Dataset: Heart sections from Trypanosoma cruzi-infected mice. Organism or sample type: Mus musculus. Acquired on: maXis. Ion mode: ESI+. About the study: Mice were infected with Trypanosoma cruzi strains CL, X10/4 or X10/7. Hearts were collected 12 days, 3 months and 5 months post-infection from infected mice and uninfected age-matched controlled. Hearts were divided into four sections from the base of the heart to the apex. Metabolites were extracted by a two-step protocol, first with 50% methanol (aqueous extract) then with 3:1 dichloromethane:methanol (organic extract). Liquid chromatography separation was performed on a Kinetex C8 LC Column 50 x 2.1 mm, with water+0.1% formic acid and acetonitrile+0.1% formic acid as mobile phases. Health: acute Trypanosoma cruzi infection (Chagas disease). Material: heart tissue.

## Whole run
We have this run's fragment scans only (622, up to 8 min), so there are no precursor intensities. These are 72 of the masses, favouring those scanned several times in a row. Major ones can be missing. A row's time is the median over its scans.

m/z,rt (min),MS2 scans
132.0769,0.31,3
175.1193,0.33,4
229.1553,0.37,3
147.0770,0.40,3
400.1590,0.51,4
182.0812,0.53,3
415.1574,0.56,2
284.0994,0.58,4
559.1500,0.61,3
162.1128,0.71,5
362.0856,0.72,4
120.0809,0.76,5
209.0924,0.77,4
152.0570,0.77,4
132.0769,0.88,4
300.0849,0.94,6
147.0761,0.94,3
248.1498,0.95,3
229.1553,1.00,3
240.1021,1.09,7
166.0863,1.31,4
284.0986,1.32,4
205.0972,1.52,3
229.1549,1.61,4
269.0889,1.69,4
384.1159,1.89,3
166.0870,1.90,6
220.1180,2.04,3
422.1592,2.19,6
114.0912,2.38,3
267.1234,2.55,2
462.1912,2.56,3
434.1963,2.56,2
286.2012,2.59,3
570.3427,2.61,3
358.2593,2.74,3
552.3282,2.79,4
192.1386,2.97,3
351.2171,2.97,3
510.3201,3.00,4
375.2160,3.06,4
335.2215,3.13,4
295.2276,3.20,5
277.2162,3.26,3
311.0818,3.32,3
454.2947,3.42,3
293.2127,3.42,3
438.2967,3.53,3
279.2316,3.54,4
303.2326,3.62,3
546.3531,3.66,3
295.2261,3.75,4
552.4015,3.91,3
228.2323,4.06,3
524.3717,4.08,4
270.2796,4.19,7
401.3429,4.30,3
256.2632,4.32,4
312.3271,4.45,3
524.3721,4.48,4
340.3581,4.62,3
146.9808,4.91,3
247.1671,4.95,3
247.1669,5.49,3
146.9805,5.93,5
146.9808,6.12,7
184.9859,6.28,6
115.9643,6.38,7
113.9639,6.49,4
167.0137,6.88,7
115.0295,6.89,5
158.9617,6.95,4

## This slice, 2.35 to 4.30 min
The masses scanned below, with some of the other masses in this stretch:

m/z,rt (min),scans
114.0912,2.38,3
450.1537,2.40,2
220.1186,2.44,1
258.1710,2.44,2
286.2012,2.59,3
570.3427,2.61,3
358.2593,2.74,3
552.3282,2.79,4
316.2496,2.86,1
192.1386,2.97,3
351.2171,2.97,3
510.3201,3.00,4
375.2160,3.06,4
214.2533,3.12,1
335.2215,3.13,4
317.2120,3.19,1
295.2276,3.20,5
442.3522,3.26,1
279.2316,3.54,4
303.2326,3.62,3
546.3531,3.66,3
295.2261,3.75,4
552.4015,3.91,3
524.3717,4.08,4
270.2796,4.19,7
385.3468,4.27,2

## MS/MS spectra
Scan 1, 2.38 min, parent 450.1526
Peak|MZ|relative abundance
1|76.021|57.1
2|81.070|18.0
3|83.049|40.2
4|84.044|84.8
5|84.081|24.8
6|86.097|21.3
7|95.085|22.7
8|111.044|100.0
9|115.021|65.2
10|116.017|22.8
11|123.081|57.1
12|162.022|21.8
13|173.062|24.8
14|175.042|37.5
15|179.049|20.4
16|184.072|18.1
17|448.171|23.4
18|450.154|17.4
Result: Ion C17H28N3O9S+, likely [M+H]+ of C17H27N3O9S; structure open. (p = 0.90). Likely class: Carboxylic acids and derivatives.
Peaks:
m/z 76.021 C2H6NS+
m/z 81.070 C6H9+
m/z 83.049 C5H7O+
m/z 84.044 C4H6NO+
m/z 84.081 C5H10N+
m/z 86.097 C5H12N+
m/z 95.085 C7H11+
m/z 111.044 C6H7O2+
m/z 115.021 C5H7OS+
m/z 116.017 C4H6NOS+
m/z 123.081 C8H11O+
m/z 162.022 C5H8NO3S+
m/z 175.042 C7H11O3S+
m/z 450.154 C17H28N3O9S+ precursor

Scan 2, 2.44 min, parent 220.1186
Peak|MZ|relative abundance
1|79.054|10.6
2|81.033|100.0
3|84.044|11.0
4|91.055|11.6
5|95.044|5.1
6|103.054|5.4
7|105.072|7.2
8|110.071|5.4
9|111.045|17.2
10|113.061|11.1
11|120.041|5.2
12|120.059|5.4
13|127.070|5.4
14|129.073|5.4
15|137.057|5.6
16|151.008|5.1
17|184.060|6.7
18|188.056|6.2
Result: Tentative composition C9H18NO5+. (p = 0.54).
Peaks:
m/z 79.054 C6H7+
m/z 81.033 C5H5O+
m/z 84.044 C4H6NO+
m/z 91.055 C7H7+
m/z 103.054 C8H7+
m/z 105.072 C8H9+
m/z 111.045 C6H7O2+
m/z 113.061 C6H9O2+

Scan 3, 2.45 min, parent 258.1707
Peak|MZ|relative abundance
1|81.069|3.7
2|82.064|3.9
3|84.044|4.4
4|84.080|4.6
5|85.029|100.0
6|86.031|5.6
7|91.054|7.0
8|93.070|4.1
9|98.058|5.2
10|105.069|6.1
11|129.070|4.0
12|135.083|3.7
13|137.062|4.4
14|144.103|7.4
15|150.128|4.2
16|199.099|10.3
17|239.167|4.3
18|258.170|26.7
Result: Fragments are those of a acylcarnitine. Mass fits CAR 6:1, C13H23NO4, as [M+H]+.
Peaks:
m/z 84.044 C4H6NO+
m/z 84.080 C5H10N+
m/z 85.029 C4H5O2+
m/z 91.054 C7H7+
m/z 93.070 C7H9+
m/z 105.069 C8H9+
m/z 144.103 C7H14NO2+
m/z 150.128 C10H16N+
m/z 258.170 C13H24NO4+ precursor

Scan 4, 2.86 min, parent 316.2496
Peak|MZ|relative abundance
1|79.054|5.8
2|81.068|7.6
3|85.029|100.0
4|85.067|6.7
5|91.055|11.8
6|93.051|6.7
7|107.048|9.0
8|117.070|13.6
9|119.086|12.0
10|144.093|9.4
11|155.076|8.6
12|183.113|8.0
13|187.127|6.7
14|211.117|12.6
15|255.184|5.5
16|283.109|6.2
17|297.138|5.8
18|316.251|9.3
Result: Composition C17H34NO4+; not identified further. (p = 0.96). Likely class: Fatty Acyls.
Peaks:
m/z 79.054 C6H7+
m/z 81.068 C6H9+
m/z 85.029 C4H5O2+
m/z 91.055 C7H7+
m/z 107.048 C7H7O+
m/z 117.070 C9H9+
m/z 119.086 C9H11+
m/z 316.251 C17H34NO4+ precursor

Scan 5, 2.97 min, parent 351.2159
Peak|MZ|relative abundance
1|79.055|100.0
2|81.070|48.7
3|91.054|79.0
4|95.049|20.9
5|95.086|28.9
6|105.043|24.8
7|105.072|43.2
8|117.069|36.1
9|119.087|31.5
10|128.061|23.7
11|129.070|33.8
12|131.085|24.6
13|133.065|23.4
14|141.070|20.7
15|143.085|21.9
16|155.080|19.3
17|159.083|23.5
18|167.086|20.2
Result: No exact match. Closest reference: 13,14-dihydro-15-keto Prostaglandin D1, CCCCCC(=O)CCC1C(=O)CC(O)C1CCCCCCC(=O)O ([M+H-H2O]+ 337.2373), shifted by +13.9793 (+O -H2). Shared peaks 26, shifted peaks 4. Ion formula C20H31O5+. The link is tentative.
Peaks:
m/z 79.055 C6H7+
m/z 81.070 C6H9+
m/z 91.054 C7H7+
m/z 95.049 C6H7O+
m/z 95.086 C7H11+
m/z 105.072 C8H9+
m/z 117.069 C9H9+
m/z 119.087 C9H11+
m/z 129.070 C10H9+
m/z 131.085 C10H11+
m/z 133.065 C9H9O+
m/z 141.070 C11H9+
m/z 143.085 C11H11+
m/z 167.086 C13H11+

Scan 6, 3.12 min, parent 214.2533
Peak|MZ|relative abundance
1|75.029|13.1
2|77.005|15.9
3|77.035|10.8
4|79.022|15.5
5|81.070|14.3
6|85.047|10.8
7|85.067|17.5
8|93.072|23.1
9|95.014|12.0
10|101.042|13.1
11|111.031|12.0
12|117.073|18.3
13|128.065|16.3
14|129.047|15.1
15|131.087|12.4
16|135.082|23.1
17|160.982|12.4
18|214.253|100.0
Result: Tentative composition C14H32N+. Some main peaks are unassigned, so the spectrum may be mixed.

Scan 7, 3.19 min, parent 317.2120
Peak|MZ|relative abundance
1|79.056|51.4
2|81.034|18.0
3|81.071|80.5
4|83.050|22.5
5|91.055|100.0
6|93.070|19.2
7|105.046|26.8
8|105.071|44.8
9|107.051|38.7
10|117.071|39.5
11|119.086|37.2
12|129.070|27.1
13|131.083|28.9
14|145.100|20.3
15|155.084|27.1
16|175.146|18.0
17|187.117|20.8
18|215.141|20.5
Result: Composition C20H29O3+; not identified further. (p = 1.00).
Peaks:
m/z 79.056 C6H7+
m/z 81.034 C5H5O+
m/z 81.071 C6H9+
m/z 83.050 C5H7O+
m/z 91.055 C7H7+
m/z 93.070 C7H9+
m/z 105.071 C8H9+
m/z 117.071 C9H9+
m/z 119.086 C9H11+
m/z 129.070 C10H9+
m/z 145.100 C11H13+

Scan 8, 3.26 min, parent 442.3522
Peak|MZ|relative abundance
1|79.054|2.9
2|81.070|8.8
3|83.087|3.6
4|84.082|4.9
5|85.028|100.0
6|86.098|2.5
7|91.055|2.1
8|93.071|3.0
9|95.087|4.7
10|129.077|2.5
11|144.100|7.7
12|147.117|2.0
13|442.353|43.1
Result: Composition C25H48NO5+; not identified further. (p = 0.99).
Peaks:
m/z 81.070 C6H9+
m/z 84.082 C5H10N+
m/z 85.028 C4H5O2+
m/z 95.087 C7H11+
m/z 442.353 C25H48NO5+ precursor

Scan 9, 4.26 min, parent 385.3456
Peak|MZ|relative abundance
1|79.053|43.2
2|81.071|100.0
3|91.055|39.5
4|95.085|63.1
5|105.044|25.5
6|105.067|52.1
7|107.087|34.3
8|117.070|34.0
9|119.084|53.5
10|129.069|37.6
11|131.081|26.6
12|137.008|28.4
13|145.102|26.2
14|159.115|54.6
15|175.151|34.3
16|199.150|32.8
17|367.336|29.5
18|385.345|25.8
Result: Composition C27H45O+; not identified further. (p = 0.96). Likely class: Steroids and steroid derivatives.
Peaks:
m/z 79.053 C6H7+
m/z 81.071 C6H9+
m/z 91.055 C7H7+
m/z 95.085 C7H11+
m/z 107.087 C8H11+
m/z 117.070 C9H9+
m/z 129.069 C10H9+
m/z 145.102 C11H13+
m/z 199.150 C15H19+
m/z 367.336 C27H43+ (H2O lost)
m/z 385.345 C27H45O+ precursor

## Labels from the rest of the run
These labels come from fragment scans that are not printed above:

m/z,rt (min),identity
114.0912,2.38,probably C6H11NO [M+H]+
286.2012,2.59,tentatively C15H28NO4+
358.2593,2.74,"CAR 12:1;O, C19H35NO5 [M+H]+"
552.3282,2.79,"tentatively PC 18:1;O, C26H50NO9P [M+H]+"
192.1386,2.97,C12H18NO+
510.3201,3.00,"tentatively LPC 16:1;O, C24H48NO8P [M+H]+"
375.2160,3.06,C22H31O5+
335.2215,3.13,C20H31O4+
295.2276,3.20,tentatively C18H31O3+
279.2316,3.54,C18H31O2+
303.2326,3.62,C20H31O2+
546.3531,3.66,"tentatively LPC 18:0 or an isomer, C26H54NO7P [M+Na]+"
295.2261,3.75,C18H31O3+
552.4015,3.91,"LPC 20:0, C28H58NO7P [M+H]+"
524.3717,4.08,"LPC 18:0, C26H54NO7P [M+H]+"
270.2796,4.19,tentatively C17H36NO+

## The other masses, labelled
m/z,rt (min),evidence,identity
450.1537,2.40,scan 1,probably C17H27N3O9S [M+H]+
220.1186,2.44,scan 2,tentatively C9H18NO5+
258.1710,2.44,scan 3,"CAR 6:1, C13H23NO4 [M+H]+"
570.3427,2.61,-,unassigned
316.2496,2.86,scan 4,C17H34NO4+
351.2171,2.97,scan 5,C20H31O5+
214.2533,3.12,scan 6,tentatively C14H32N+ (the spectrum may be mixed)
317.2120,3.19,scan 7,C20H29O3+
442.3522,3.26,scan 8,C25H48NO5+
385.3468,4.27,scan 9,C27H45O+